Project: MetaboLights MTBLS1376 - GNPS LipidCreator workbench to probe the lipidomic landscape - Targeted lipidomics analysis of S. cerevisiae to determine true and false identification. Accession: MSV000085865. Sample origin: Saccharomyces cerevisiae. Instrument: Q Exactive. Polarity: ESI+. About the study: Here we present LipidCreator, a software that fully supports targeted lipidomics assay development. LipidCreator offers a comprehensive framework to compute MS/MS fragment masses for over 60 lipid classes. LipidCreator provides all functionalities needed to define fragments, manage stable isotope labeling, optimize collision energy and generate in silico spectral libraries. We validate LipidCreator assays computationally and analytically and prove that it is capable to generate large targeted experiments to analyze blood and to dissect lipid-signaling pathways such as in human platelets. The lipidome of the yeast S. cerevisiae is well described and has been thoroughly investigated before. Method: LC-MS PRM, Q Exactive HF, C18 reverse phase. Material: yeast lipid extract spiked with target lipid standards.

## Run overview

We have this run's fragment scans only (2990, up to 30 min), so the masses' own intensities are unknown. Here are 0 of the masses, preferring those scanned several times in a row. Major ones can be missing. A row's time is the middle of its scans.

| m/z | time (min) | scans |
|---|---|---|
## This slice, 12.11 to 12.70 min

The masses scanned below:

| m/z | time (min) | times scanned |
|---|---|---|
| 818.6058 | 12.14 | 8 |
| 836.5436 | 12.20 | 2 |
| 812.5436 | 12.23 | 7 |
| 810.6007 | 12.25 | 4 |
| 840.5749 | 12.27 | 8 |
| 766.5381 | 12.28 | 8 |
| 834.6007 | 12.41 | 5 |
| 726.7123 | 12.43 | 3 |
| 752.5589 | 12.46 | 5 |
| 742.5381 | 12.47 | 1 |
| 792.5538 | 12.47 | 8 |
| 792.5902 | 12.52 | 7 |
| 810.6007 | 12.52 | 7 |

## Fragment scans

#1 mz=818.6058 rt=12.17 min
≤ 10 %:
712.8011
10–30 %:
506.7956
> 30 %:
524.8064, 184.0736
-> The ion is C48H85NO7P+. This scan alone may not settle the call. Some main peaks are unassigned, so the spectrum may be mixed.

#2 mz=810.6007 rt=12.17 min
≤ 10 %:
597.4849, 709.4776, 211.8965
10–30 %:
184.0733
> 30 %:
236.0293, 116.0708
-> The ion is C46H85NO8P+.

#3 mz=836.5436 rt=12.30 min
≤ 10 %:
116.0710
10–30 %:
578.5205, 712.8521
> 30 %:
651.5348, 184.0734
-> Lipid: PS 40:6 (C46H78NO10P, [M+H]+). Sum composition; the individual chains are not resolved.
Annotated peaks: 116.0710: C5H10NO2+

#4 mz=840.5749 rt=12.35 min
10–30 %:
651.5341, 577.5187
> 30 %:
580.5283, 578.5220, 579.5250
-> Tentative composition C46H83NO10P+.

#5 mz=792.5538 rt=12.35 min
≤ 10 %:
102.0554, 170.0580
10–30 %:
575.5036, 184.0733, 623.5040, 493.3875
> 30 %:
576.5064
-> Tentative composition C45H79NO8P+.

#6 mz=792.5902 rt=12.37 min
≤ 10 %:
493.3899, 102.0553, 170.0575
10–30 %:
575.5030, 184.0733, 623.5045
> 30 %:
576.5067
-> Tentative composition C46H83NO7P+.

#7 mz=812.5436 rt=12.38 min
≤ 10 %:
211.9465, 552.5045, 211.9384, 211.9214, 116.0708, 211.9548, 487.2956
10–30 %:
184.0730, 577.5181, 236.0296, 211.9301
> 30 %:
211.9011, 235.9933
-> Tentative composition C44H79NO10P+. This scan alone may not settle the call.
Annotated peaks: 116.0708: C5H10NO2+; 184.0730: C5H15NO4P+; 577.5181: C37H69O4+

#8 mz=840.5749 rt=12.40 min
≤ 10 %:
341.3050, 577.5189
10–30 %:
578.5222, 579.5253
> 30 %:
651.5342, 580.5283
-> [M+NH4]+ of PG 40:6, C46H79O10P (rule-based lipid annotation).
Annotated peaks: 341.3050: C21H41O3+; 577.5189: C37H69O4+

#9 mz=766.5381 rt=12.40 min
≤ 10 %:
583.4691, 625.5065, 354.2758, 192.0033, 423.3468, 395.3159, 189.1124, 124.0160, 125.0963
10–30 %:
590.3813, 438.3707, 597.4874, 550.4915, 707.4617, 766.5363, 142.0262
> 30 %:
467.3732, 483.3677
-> Tentatively CCC=CCC=CCC=CCC=CCC=CCCCC(=O)OCC(COP(=O)(O)OCCN(C)C)OC(=O)CCCCCCCCCCCCCCC or a related isomer (C43H76NO8P, [M+H]+). Class: Glycerophospholipids. This scan alone may not settle the call.
Annotated peaks: 124.0160: C2H7NO3P+; 125.0963: C8H13O+; 142.0262: C2H9NO4P+; 189.1124: C9H17O4+; 395.3159: C24H43O4+; 423.3468: C26H47O4+; 438.3707: C23H53NO4P+; 467.3732: C28H51O5+; 583.4691: C31H68O7P+; 590.3813: C30H57NO8P+; 766.5363: C43H77NO8P+ (precursor)
Chance of each structure for C43H76NO8P [M+H]+: CCC=CCC=CCC=CCC=CCC=CCCCC(=O)OCC(COP(=O)(O)OCCN(C)C)OC(=O)CCCCCCCCCCCCCCC 16%; CCC=CCC=CCC=CCC=CCC=CCCCC(=O)OC(COC(=O)CCCCCCCCCCCCCCC)COP(=O)(O)OCCN(C)C 14%; CCCCCC=CCC=CCC=CCCCCC(=O)OC(COC(=O)CCCCCCCC=CCC=CCCCCC)COP(=O)(O)OCCN(C)C 8%; CCCCC=CCCCCCCCC(=O)OC(COC(=O)CCCCCC=CCC=CCC=CCC=CCCCCC)COP(=O)(O)OCCN(C)C 3%; CCCCC=CCCCCCCCC(=O)OCC(COP(=O)(O)OCCN(C)C)OC(=O)CCCCCC=CCC=CCC=CCC=CCCCCC 3%; other 56%

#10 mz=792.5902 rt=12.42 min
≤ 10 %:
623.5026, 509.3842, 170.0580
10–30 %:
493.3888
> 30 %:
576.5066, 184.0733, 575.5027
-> Tentative composition C46H83NO7P+.

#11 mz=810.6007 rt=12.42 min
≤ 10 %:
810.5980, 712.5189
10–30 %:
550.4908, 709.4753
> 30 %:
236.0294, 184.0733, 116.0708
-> phosphatidylcholine; PC 38:4; C46H84NO8P; [M+H]+.
Annotated peaks: 116.0708: C5H10NO2+; 184.0733: C5H15NO4P+; 810.5980: C46H85NO8P+ (precursor)

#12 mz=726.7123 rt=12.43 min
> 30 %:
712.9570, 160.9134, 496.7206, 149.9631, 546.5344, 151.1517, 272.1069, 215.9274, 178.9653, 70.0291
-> Tentative composition C49H92NO2+.

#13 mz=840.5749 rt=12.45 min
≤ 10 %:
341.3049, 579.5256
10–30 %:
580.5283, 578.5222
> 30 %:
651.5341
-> Level 3: PG 40:6 | C46H79O10P | [M+NH4]+.
Annotated peaks: 341.3049: C21H41O3+

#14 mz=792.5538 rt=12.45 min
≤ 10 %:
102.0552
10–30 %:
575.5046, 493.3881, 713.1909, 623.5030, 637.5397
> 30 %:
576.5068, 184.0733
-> Tentative composition C45H79NO8P+.

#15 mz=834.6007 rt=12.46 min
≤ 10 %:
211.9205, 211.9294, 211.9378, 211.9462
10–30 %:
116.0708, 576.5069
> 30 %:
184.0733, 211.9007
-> PC 40:6, C48H84NO8P, [M+H]+; phosphatidylcholine by its class-specific fragments. Sum composition; the individual chains are not resolved.
Annotated peaks: 116.0708: C5H10NO2+; 184.0733: C5H15NO4P+

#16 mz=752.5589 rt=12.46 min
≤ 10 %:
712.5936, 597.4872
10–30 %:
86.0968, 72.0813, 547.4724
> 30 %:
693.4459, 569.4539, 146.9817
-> Fragments with one fitting formula: 86.0968 C5H12N+, 72.0813 C4H10N+.

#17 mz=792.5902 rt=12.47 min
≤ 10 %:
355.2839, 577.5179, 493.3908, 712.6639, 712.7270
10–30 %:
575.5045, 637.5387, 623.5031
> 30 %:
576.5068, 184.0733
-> Level 3: PC O-38:6 | C46H82NO7P | [M+H]+. Only the total of carbons and double bonds is known.
Annotated peaks: 184.0733: C5H15NO4P+; 355.2839: C21H39O4+; 575.5045: C37H67O4+; 577.5179: C37H69O4+

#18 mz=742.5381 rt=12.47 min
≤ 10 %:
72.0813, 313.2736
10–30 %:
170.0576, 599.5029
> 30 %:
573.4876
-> Ion C41H77NO8P+, likely [M+H]+ of C41H76NO8P; structure open. Class: Glycerophospholipids.
Annotated peaks: 72.0813: C4H10N+; 170.0576: C4H13NO4P+; 313.2736: C19H37O3+; 573.4876: C37H65O4+; 599.5029: C39H67O4+
Chance of each structure for C41H76NO8P [M+H]+: CCCCCC=CCC=CCC=CCCCCC(=O)OCC(COP(=O)(O)OCCN(C)C)OC(=O)CCCCCCCCCCCCCCC 9%; CCCCCC=CCC=CCCCCCCCC(=O)OC(COC(=O)CCCCCCCC=CCCCCCC)COP(=O)(O)OCCN(C)C 6%; CCCCC=CCCCCCCCC(=O)OC(COC(=O)CCCCCCCCCC=CCC=CCCCCC)COP(=O)(O)OCCN(C)C 3%; other 82%

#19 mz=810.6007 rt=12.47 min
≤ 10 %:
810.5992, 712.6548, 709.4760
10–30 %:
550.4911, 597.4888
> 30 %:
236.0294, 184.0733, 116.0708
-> Lipid: PC 38:4 (C46H84NO8P, [M+H]+). Only the total of carbons and double bonds is known.
Annotated peaks: 116.0708: C5H10NO2+; 184.0733: C5H15NO4P+; 597.4888: C39H65O4+; 810.5992: C46H85NO8P+ (precursor)

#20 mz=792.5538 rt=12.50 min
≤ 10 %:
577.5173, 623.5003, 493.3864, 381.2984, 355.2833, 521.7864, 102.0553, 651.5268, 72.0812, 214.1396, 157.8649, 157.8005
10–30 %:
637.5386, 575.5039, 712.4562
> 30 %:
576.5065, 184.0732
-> Tentative composition C45H79NO8P+.

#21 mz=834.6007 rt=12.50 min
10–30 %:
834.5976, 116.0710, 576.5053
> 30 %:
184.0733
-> Lipid: PC 40:6 (C48H84NO8P, [M+H]+).
Annotated peaks: 116.0710: C5H10NO2+; 184.0733: C5H15NO4P+; 834.5976: C48H85NO8P+ (precursor)

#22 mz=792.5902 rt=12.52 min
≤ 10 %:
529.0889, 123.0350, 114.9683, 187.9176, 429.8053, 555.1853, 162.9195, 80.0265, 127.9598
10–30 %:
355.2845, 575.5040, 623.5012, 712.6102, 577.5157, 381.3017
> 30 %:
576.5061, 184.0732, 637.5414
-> [M+H]+ of PC O-38:6, C46H82NO7P (rule-based lipid annotation).
Annotated peaks: 184.0732: C5H15NO4P+; 355.2845: C21H39O4+; 575.5040: C37H67O4+; 623.5012: C34H72O7P+

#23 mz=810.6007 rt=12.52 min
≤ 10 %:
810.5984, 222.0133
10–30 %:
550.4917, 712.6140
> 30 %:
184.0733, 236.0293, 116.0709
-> Level 3: PC 38:4 | C46H84NO8P | [M+H]+.
Annotated peaks: 116.0709: C5H10NO2+; 184.0733: C5H15NO4P+; 810.5984: C46H85NO8P+ (precursor)

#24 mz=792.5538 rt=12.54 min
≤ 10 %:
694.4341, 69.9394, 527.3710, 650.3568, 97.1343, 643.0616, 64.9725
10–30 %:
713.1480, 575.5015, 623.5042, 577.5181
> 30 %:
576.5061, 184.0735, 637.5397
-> Tentative composition C45H79NO8P+.

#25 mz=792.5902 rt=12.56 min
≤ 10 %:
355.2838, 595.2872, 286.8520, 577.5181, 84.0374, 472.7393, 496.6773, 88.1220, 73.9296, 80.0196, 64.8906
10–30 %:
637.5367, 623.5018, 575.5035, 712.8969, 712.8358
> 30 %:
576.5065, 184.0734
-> [M+H]+ of PC O-38:6, C46H82NO7P (rule-based lipid annotation). Only the total of carbons and double bonds is known.
Annotated peaks: 184.0734: C5H15NO4P+; 355.2838: C21H39O4+; 575.5035: C37H67O4+; 577.5181: C37H69O4+; 623.5018: C34H72O7P+

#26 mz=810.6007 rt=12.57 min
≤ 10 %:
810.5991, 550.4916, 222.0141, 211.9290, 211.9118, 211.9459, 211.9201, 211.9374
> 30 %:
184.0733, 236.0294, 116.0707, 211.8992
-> phosphatidylcholine; PC 38:4; C46H84NO8P; [M+H]+. Sum composition; the individual chains are not resolved.
Annotated peaks: 116.0707: C5H10NO2+; 184.0733: C5H15NO4P+; 810.5991: C46H85NO8P+ (precursor)

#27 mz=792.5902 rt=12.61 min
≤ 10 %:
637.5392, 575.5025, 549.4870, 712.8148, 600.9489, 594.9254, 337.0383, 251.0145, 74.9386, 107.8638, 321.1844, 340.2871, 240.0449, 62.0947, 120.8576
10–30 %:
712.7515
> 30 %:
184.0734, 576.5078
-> ether phosphatidylcholine; PC O-38:6; C46H82NO7P; [M+H]+. Only the total of carbons and double bonds is known.
Annotated peaks: 184.0734: C5H15NO4P+; 321.1844: C22H25O2+; 549.4870: C35H65O4+; 575.5025: C37H67O4+

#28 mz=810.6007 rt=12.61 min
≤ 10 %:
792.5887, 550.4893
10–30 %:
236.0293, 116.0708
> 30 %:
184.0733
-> [M+H]+ of PC 38:4, C46H84NO8P (rule-based lipid annotation).
Annotated peaks: 116.0708: C5H10NO2+; 184.0733: C5H15NO4P+; 792.5887: C46H83NO7P+ (loss of H2O)

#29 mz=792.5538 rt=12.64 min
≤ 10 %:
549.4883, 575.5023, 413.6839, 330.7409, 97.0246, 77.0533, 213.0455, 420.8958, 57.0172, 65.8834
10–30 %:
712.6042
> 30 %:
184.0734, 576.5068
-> The ion is C45H79NO8P+. Class: Glycerophospholipids.
Annotated peaks: 184.0734: C5H15NO4P+; 549.4883: C35H65O4+; 575.5023: C37H67O4+

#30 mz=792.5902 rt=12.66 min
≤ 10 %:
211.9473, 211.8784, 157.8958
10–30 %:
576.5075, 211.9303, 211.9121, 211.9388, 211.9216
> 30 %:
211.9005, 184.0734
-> ether phosphatidylcholine; PC O-38:6; C46H82NO7P; [M+H]+.
Annotated peaks: 184.0734: C5H15NO4P+

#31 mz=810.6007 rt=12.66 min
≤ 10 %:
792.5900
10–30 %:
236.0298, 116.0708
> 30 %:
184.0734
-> PC 38:4, C46H84NO8P, [M+H]+; phosphatidylcholine by its class-specific fragments. Only the total of carbons and double bonds is known.
Annotated peaks: 116.0708: C5H10NO2+; 184.0734: C5H15NO4P+; 792.5900: C46H83NO7P+ (loss of H2O)

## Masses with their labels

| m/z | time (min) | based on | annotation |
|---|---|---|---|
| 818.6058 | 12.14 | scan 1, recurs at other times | probably C48H85NO7P+ (the spectrum may be mixed) (perhaps background, or a peak's tail) |
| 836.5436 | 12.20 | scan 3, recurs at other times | PS 40:6, C46H78NO10P [M+H]+ (perhaps background, or a peak's tail) |
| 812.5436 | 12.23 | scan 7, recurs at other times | tentatively C44H79NO10P+ (perhaps background, or a peak's tail) |
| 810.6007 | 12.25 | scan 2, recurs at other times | probably C46H85NO8P+ (perhaps background, or a peak's tail) |
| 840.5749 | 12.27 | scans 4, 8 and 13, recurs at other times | PG 40:6 or its isomer BMP, C46H79O10P [M+NH4]+ (perhaps background, or a peak's tail) |
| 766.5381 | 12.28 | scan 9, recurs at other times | tentatively CCC=CCC=CCC=CCC=CCC=CCCCC(=O)OCC(COP(=O)(O)OCCN(C)C)OC(=O)CCCCCCCCCCCCCCC or an isomer, C43H76NO8P [M+H]+ (perhaps background, or a peak's tail) |
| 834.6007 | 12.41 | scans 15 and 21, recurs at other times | PC 40:6, C48H84NO8P [M+H]+ (perhaps background, or a peak's tail) |
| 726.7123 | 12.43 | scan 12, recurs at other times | tentatively C49H92NO2+ (perhaps background, or a peak's tail) |
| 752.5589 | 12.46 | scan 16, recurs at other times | not assigned (perhaps background, or a peak's tail) |
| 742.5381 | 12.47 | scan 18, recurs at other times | probably C41H76NO8P [M+H]+ (perhaps background, or a peak's tail) |
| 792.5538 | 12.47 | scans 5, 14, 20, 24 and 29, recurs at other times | tentatively C45H79NO8P+ (perhaps background, or a peak's tail) |
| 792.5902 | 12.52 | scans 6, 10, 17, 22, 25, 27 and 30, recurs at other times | PC O-38:6, C46H82NO7P [M+H]+ (perhaps background, or a peak's tail) |
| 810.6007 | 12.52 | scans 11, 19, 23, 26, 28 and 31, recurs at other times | PC 38:4, C46H84NO8P [M+H]+ (perhaps background, or a peak's tail) |